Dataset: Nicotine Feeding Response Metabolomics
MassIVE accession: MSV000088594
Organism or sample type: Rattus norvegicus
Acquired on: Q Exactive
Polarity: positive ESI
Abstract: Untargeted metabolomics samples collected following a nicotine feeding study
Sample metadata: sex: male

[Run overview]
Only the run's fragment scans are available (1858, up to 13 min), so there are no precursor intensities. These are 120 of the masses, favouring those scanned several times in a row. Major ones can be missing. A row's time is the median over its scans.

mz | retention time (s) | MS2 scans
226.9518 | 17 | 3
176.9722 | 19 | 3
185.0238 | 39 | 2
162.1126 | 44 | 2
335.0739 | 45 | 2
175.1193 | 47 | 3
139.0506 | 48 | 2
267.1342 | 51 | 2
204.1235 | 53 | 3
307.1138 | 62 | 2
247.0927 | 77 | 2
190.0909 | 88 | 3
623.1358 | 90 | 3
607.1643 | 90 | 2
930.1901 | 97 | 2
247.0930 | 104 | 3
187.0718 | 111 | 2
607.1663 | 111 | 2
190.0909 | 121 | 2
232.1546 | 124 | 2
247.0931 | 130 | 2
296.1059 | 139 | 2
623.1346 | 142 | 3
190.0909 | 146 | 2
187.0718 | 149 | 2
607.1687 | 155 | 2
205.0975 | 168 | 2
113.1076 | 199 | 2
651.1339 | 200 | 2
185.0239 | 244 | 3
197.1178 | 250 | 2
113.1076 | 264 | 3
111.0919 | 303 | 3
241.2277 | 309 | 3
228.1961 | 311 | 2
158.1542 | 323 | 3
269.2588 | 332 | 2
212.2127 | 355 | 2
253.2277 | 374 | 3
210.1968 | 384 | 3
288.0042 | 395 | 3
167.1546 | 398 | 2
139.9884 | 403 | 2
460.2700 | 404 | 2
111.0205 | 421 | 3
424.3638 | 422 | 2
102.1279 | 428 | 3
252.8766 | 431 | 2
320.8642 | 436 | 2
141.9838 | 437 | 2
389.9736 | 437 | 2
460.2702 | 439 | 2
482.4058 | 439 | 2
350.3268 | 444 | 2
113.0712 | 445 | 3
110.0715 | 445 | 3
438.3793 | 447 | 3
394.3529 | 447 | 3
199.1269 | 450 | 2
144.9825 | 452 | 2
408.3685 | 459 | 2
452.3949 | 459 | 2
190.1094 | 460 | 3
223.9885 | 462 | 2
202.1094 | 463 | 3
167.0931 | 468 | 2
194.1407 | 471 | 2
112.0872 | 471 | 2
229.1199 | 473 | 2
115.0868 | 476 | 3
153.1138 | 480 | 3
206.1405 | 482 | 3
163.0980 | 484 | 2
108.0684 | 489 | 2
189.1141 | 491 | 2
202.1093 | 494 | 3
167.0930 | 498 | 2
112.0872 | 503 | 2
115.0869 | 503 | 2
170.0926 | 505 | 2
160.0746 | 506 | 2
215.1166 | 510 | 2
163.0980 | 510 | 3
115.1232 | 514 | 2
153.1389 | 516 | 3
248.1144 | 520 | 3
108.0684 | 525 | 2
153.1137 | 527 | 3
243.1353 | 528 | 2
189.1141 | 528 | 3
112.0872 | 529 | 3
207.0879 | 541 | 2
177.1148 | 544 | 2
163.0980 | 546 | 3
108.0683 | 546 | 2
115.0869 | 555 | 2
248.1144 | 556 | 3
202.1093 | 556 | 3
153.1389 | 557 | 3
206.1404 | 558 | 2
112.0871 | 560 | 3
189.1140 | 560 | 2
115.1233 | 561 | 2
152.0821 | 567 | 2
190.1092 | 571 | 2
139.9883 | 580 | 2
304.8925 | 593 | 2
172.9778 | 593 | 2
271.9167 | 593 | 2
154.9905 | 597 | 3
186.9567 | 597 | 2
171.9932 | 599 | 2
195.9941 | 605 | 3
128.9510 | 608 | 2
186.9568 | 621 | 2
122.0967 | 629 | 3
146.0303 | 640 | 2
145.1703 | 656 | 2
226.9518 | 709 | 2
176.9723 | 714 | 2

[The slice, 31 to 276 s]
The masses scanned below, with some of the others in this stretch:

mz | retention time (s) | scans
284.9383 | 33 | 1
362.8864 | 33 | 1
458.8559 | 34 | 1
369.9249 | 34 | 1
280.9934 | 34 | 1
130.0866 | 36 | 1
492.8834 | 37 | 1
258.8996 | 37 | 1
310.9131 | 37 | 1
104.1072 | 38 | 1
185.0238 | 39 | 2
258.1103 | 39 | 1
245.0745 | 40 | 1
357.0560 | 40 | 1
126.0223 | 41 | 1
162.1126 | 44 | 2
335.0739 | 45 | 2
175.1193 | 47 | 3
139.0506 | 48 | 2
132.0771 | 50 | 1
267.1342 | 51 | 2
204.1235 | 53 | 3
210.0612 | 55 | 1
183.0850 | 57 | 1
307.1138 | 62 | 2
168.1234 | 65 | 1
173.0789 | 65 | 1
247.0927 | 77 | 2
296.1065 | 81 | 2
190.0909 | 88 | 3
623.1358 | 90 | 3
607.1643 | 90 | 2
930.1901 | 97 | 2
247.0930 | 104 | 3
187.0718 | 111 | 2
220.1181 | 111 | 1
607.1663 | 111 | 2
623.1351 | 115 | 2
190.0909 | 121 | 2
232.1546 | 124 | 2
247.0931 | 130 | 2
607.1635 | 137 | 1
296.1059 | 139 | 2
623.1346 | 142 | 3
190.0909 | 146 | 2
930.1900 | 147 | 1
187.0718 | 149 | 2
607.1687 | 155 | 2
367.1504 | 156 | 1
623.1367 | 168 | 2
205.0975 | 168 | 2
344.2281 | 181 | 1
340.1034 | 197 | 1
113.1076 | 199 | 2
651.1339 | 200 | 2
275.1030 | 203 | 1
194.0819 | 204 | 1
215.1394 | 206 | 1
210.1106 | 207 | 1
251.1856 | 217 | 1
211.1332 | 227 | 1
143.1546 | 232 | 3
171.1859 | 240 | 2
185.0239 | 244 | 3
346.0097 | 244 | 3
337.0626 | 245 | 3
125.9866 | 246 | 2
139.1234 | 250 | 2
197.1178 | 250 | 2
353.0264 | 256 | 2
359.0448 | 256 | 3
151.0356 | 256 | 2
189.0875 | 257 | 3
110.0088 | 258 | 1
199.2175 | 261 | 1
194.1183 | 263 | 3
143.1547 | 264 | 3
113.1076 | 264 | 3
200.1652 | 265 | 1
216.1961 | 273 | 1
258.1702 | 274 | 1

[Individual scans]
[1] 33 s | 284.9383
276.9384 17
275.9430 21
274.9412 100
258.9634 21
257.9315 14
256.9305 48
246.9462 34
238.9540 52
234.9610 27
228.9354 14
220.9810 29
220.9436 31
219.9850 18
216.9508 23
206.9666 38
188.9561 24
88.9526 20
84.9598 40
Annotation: Likely inorganic or metal-containing ion.

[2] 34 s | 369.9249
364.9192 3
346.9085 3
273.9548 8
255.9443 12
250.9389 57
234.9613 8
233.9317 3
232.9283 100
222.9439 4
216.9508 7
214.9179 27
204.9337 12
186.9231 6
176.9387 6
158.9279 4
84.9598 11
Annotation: Likely inorganic or metal-containing ion.

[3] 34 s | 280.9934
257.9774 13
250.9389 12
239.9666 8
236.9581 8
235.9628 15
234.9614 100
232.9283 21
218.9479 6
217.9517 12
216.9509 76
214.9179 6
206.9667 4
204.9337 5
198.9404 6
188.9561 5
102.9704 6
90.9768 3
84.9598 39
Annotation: Likely inorganic or metal-containing ion.

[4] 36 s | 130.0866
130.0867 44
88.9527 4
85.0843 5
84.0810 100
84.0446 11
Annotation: [M+H]+ of C6H11NO2; best candidate, uncertain: Pipecolic acid, O=C(O)C1CCCCN1.
Peak assignments: 84.0446 C4H6NO+ loss of C2H6O; 84.0810 C5H10N+ loss of CH2O2; 130.0867 precursor
Structure candidates for C6H11NO2 [M+H]+, most likely first: Pipecolic acid, O=C(O)C1CCCCN1 0.68; other 0.32

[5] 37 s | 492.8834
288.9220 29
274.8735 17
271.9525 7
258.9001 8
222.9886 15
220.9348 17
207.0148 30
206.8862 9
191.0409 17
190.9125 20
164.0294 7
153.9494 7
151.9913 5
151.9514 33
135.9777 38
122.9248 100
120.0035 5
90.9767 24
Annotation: Likely inorganic or metal-containing ion.

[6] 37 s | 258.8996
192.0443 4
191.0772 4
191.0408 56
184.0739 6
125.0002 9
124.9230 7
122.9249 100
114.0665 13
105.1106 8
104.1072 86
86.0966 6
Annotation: Reads as salt cluster ion (C3H3O6Na2K2+).

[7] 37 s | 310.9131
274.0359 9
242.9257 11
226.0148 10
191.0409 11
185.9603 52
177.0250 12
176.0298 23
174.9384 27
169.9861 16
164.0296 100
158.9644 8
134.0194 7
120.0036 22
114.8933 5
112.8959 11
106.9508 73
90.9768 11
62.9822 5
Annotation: Likely inorganic or metal-containing ion. A better scan would help confirm this.

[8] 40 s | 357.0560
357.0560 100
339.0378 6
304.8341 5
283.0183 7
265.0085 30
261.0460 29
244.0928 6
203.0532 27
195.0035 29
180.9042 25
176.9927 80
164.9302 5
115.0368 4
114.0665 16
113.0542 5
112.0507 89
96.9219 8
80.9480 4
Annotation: Best ion formula, uncertain: C9H19NaO11P+.
Peak assignments: 115.0368 C3H8NaO3+; 176.9927 C3H7NaO5P+; 195.0035 C3H9NaO6P+; 203.0532 C6H12NaO6+; 265.0085 C6H11NaO8P+ loss of C3H8O3; 357.0560 precursor
Structure candidates for C9H19O11P [M+Na]+, most likely first: O=P(O)(O)OCC(CO)OC1OC(CO)C(O)C(O)C1O 0.09; Glycerylphosphoinositol, O=P(O)(OCC(O)CO)OC1C(O)C(O)C(O)C(O)C1O 0.04; other 0.87

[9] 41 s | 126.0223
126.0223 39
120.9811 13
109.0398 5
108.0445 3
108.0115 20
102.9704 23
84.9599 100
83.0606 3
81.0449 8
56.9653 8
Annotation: The ion is C2H8NO3S+.

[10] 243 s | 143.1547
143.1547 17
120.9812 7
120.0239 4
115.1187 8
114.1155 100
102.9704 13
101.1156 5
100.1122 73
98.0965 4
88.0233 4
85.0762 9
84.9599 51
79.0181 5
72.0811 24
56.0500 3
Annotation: C8H19N2+; most likely C8H18N2 as [M+H]+. No structure assigned.
Peak assignments: 72.0811 C4H10N+ loss of C4H9N; 85.0762 C4H9N2+ loss of C4H10; 100.1122 C6H14N+ loss of C2H5N; 143.1547 precursor

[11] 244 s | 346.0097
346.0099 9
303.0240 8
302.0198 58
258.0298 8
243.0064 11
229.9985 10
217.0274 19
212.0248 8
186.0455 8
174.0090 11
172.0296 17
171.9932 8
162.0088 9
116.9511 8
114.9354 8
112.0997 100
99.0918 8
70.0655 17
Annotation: Precursor loses CO2 to 302.0198. Low-mass fragments fit 99.0918 C5H11N2+, 70.0655 C4H8N+. Possible markers: 70.0655 (proline immonium). No confident formula. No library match.

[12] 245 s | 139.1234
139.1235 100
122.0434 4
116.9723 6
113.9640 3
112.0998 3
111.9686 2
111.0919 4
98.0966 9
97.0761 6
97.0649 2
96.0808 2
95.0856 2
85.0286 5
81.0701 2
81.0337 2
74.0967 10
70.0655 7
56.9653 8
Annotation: Best ion formula, uncertain: C8H15N2+. The call may need more than this one scan.
Peak assignments: 70.0655 C4H8N+ loss of C4H7N; 74.0967 C4H12N+ loss of C4H3N; 81.0701 C6H9+ loss of C2H6N2; 95.0856 C7H11+ loss of CH4N2; 96.0808 C6H10N+ loss of C2H5N; 97.0761 C5H9N2+ loss of C3H6; 98.0966 C6H12N+ loss of C2H3N; 111.0919 C6H11N2+ loss of C2H4; 139.1235 precursor

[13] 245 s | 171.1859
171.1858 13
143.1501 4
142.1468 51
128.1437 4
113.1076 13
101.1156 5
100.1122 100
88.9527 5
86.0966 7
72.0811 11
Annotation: C10H23N2+; most likely C10H22N2 as [M+H]+. No structure assigned.
Peak assignments: 72.0811 C4H10N+ loss of C6H13N; 86.0966 C5H12N+ loss of C5H11N; 100.1122 C6H14N+ loss of C4H9N; 113.1076 C6H13N2+ loss of C4H10; 128.1437 C8H18N+ loss of C2H5N; 171.1858 precursor
Structure candidates for C10H22N2 [M+H]+, most likely first: N,N,N',N'-tetraethylethene-1,2-diamine, CCN(C=CN(CC)CC)CC 0.16; other 0.84

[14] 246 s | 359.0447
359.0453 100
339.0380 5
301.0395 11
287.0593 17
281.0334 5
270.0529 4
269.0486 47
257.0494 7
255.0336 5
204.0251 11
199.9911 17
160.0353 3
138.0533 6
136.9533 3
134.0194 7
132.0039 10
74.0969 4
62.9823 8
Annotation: Precursor loses HF to 339.0380. Low-mass fragments fit 74.0969 C4H12N+. No confident formula. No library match.

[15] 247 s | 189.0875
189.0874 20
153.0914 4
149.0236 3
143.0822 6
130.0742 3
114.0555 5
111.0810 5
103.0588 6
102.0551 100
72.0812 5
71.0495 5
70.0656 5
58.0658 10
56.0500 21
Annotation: [M+H]+ of C7H12N2O4; best candidate, uncertain: 2-[3-(carboxymethyl)imidazolidin-1-yl]acetic acid, O=C(O)CN1CCN(CC(=O)O)C1.
Peak assignments: 56.0500 C3H6N+; 58.0658 C3H8N+; 70.0656 C4H8N+; 71.0495 C4H7O+; 72.0812 C4H10N+; 102.0551 C4H8NO2+ loss of C3H5NO2; 114.0555 C5H8NO2+ loss of C2H5NO2; 143.0822 C6H11N2O2+ loss of CH2O2; 189.0874 precursor
Structure candidates for C7H12N2O4 [M+H]+, most likely first: 2-[3-(carboxymethyl)imidazolidin-1-yl]acetic acid, O=C(O)CN1CCN(CC(=O)O)C1 0.61; other 0.39

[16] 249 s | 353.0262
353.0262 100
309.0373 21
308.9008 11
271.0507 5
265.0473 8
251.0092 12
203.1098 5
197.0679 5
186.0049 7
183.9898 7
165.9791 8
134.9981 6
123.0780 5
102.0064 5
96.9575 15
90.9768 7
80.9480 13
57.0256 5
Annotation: Best ion formula, uncertain: C16H10NaO8+. A better scan would help confirm this.

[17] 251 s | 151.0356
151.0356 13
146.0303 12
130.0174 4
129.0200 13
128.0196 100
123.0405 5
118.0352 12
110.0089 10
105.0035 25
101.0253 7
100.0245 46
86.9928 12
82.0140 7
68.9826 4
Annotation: Reads as magnesium adduct ion (MgC5H7N2O2+).

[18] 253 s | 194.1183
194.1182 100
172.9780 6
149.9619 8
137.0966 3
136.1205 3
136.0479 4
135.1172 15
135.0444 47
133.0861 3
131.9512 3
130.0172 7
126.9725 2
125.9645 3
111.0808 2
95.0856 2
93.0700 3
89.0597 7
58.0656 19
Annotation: Best ion formula, uncertain: C11H16NO2+.
Peak assignments: 58.0656 C3H8N+; 93.0700 C7H9+; 95.0856 C7H11+ loss of C4H5NO2; 111.0808 C7H11O+ loss of C4H5NO; 135.0444 C8H7O2+ loss of C3H9N; 135.1172 C10H15+ loss of CHNO2; 137.0966 C9H13O+ loss of C2H3NO; 194.1182 precursor
Structure candidates for C11H16NO2 [M]+, most likely first: (3-carboxyphenyl)methyl-trimethylazanium, C[N+](C)(C)Cc1cccc(C(=O)O)c1 0.47; (4-carboxyphenyl)methyl-trimethylazanium, C[N+](C)(C)Cc1ccc(C(=O)O)cc1 0.05; other 0.48

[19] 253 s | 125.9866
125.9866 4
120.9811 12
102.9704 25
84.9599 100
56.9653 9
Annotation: Reads as calcium adduct ion (CaC3H4NO2+).

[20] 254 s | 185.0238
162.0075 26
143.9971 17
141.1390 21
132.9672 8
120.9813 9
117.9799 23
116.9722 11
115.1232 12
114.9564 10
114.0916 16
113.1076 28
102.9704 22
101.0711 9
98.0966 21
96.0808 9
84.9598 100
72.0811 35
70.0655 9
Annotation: Likely inorganic or metal-containing ion. A better scan would help confirm this.

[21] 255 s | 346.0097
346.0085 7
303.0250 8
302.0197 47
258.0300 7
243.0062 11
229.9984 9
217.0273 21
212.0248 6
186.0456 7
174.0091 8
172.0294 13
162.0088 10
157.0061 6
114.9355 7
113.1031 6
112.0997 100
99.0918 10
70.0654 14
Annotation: Precursor loses CO2 to 302.0197. Low-mass fragments fit 99.0918 C5H11N2+, 70.0654 C4H8N+. No confident formula. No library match.

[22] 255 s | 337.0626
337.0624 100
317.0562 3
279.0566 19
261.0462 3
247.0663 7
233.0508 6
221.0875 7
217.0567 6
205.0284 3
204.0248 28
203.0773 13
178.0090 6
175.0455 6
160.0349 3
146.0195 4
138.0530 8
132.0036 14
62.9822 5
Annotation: Precursor loses HF to 317.0562. No confident formula. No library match.

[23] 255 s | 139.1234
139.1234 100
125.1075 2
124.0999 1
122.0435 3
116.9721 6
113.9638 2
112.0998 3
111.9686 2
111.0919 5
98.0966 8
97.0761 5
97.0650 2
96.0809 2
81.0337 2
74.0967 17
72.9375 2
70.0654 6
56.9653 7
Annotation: Best ion formula, uncertain: C8H15N2+. The call may need more than this one scan.
Peak assignments: 70.0654 C4H8N+ loss of C4H7N; 74.0967 C4H12N+ loss of C4H3N; 96.0809 C6H10N+ loss of C2H5N; 97.0761 C5H9N2+ loss of C3H6; 98.0966 C6H12N+ loss of C2H3N; 111.0919 C6H11N2+ loss of C2H4; 125.1075 C7H13N2+ loss of CH2; 139.1234 precursor

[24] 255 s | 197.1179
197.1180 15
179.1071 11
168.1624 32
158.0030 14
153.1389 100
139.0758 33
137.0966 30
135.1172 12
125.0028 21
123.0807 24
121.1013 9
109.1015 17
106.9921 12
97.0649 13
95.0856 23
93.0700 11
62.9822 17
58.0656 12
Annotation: C11H17O3+; most likely C11H16O3 as [M+H]+. No structure assigned. Much of the strong signal is not assigned to this ion.

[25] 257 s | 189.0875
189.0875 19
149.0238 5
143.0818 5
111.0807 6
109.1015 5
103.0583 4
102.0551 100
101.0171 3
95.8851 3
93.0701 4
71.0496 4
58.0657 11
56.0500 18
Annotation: [M+H]+ of C7H12N2O4; best candidate, uncertain: 2-[3-(carboxymethyl)imidazolidin-1-yl]acetic acid, O=C(O)CN1CCN(CC(=O)O)C1.
Peak assignments: 56.0500 C3H6N+; 58.0657 C3H8N+; 102.0551 C4H8NO2+ loss of C3H5NO2; 143.0818 C6H11N2O2+ loss of CH2O2; 189.0875 precursor
Structure candidates for C7H12N2O4 [M+H]+, most likely first: 2-[3-(carboxymethyl)imidazolidin-1-yl]acetic acid, O=C(O)CN1CCN(CC(=O)O)C1 0.60; other 0.40

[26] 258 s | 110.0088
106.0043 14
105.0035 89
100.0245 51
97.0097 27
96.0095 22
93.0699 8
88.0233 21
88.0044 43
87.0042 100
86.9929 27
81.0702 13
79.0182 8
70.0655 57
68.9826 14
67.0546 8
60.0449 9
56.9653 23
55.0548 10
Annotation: Reads as magnesium adduct ion (MgC3H4NO2+).

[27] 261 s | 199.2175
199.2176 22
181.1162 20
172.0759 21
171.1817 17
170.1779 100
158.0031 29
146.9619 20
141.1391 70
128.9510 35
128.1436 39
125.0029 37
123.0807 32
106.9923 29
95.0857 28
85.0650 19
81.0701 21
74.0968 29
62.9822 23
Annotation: Best ion formula, uncertain: C12H27N2+. A better scan would help confirm this. Much of the strong signal is not assigned to this ion.

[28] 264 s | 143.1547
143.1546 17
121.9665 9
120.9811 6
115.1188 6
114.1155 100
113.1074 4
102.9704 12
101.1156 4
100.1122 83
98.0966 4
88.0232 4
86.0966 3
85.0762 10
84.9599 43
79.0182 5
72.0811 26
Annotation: C8H19N2+; most likely C8H18N2 as [M+H]+. No structure assigned.
Peak assignments: 72.0811 C4H10N+ loss of C4H9N; 85.0762 C4H9N2+ loss of C4H10; 98.0966 C6H12N+ loss of C2H7N; 100.1122 C6H14N+ loss of C2H5N; 113.1074 C6H13N2+ loss of C2H6; 143.1546 precursor

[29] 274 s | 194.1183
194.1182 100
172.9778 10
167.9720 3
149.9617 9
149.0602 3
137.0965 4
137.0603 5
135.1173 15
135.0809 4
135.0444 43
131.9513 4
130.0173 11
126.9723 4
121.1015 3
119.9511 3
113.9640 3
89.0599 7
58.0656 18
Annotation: Best ion formula, uncertain: C11H16NO2+.
Peak assignments: 58.0656 C3H8N+; 121.1015 C9H13+ loss of C2H3NO2; 135.0444 C8H7O2+ loss of C3H9N; 135.0809 C9H11O+ loss of C2H5NO; 135.1173 C10H15+ loss of CHNO2; 137.0603 C8H9O2+ loss of C3H7N; 137.0965 C9H13O+ loss of C2H3NO; 149.0602 C9H9O2+ loss of C2H7N; 194.1182 precursor
Structure candidates, most likely first: (3-carboxyphenyl)methyl-trimethylazanium, C[N+](C)(C)Cc1cccc(C(=O)O)c1 as [M]+ 0.34; (4-carboxyphenyl)methyl-trimethylazanium, C[N+](C)(C)Cc1ccc(C(=O)O)cc1 as [M]+ 0.12; 1,3-Benzodioxolylbutanamine, CCC(N)Cc1ccc2c(c1)OCO2 as [M+H]+ 0.05; other 0.49

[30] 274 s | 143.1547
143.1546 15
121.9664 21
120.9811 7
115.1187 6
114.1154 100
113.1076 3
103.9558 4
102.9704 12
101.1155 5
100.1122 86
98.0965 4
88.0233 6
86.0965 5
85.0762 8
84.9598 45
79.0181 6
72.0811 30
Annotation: C8H19N2+; most likely C8H18N2 as [M+H]+. No structure assigned.
Peak assignments: 72.0811 C4H10N+ loss of C4H9N; 85.0762 C4H9N2+ loss of C4H10; 86.0965 C5H12N+ loss of C3H7N; 100.1122 C6H14N+ loss of C2H5N; 143.1546 precursor

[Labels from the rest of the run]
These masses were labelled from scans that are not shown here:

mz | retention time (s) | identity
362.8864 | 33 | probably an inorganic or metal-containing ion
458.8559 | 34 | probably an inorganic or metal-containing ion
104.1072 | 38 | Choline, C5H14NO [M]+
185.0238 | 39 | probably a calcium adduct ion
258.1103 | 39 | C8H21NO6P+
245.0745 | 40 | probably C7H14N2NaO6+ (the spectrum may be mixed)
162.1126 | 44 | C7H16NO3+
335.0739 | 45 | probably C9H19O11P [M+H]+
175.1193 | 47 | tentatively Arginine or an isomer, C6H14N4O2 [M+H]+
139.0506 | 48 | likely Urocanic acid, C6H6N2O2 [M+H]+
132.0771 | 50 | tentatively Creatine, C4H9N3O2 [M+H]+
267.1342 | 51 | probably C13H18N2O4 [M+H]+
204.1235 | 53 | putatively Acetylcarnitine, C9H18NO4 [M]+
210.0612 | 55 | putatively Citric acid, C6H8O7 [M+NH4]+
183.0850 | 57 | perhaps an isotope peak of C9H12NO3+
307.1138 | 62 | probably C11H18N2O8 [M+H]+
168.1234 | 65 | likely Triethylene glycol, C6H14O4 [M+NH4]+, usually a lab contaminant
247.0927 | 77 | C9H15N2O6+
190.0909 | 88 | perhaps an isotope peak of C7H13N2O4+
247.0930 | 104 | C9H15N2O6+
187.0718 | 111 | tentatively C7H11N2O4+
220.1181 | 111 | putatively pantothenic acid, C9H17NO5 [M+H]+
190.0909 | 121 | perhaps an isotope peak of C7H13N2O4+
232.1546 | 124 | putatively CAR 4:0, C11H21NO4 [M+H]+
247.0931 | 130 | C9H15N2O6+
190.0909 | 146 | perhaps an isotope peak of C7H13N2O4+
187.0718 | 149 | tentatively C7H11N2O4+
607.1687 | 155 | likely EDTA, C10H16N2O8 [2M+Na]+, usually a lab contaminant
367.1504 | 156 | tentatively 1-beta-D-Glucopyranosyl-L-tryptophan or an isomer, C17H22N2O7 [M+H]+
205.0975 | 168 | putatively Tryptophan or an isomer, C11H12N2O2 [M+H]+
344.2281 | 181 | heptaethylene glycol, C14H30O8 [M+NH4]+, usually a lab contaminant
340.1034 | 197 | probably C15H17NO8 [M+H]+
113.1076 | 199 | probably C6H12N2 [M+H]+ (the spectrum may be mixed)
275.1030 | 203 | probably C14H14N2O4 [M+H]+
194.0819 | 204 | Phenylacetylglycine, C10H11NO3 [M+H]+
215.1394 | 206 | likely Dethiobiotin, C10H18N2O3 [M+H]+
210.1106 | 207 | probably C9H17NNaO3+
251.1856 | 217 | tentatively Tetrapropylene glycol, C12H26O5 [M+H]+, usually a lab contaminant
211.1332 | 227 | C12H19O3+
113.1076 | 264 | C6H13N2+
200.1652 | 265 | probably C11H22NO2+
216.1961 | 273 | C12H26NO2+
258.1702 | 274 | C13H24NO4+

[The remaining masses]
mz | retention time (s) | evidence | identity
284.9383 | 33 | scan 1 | probably an inorganic or metal-containing ion
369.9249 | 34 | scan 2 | probably an inorganic or metal-containing ion
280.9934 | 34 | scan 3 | probably an inorganic or metal-containing ion
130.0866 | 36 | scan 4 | tentatively Pipecolic acid, C6H11NO2 [M+H]+
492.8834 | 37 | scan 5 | probably an inorganic or metal-containing ion
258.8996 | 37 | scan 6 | probably a salt cluster ion
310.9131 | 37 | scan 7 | probably an inorganic or metal-containing ion
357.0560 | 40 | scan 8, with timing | probably [M+Na]+ of the molecule that gives 335.0739 (C9H19O11P)
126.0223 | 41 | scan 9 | probably C2H8NO3S+
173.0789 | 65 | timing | probably [M+Na]+ of the molecule that gives 168.1234 (likely Triethylene glycol), usually a lab contaminant
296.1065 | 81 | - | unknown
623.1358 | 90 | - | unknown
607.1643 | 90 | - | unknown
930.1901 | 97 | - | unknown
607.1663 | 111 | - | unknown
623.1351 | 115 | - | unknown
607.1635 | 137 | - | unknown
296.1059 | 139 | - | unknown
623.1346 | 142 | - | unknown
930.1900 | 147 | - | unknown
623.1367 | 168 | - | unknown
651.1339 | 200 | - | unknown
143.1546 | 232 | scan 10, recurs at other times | probably C8H18N2 [M+H]+ (perhaps background, or a peak's tail)
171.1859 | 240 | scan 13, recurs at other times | probably C10H22N2 [M+H]+ (perhaps background, or a peak's tail)
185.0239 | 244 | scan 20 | probably an inorganic or metal-containing ion
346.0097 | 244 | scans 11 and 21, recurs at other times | unknown (perhaps background, or a peak's tail)
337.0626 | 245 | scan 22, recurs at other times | unknown (perhaps background, or a peak's tail)
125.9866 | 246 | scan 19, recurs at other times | probably a calcium adduct ion (perhaps background, or a peak's tail)
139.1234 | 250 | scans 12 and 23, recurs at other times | tentatively C8H15N2+ (perhaps background, or a peak's tail)
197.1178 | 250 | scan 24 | probably C11H16O3 [M+H]+ (the spectrum may be mixed)
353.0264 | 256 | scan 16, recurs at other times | tentatively C16H10NaO8+ (perhaps background, or a peak's tail)
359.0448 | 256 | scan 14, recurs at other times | unknown (perhaps background, or a peak's tail)
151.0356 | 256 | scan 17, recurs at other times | probably a magnesium adduct ion (perhaps background, or a peak's tail)
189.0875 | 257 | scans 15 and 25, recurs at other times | tentatively 2-[3-(carboxymethyl)imidazolidin-1-yl]acetic acid, C7H12N2O4 [M+H]+ (perhaps background, or a peak's tail)
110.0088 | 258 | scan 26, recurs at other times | probably a magnesium adduct ion (perhaps background, or a peak's tail)
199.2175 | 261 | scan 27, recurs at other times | tentatively C12H27N2+ (the spectrum may be mixed) (perhaps background, or a peak's tail)
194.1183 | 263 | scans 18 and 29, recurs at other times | tentatively C11H16NO2+ (perhaps background, or a peak's tail)
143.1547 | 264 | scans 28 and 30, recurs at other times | probably C8H18N2 [M+H]+ (perhaps background, or a peak's tail)

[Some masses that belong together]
- At 45 s, 2 masses probably come from one molecule, C9H19O11P: 335.0739 [M+H]+ and 357.0560 [M+Na]+.
- At 65 s, 2 masses probably come from one molecule, likely Triethylene glycol (C6H14O4), usually a lab contaminant: 168.1234 [M+NH4]+ and 173.0789 [M+Na]+.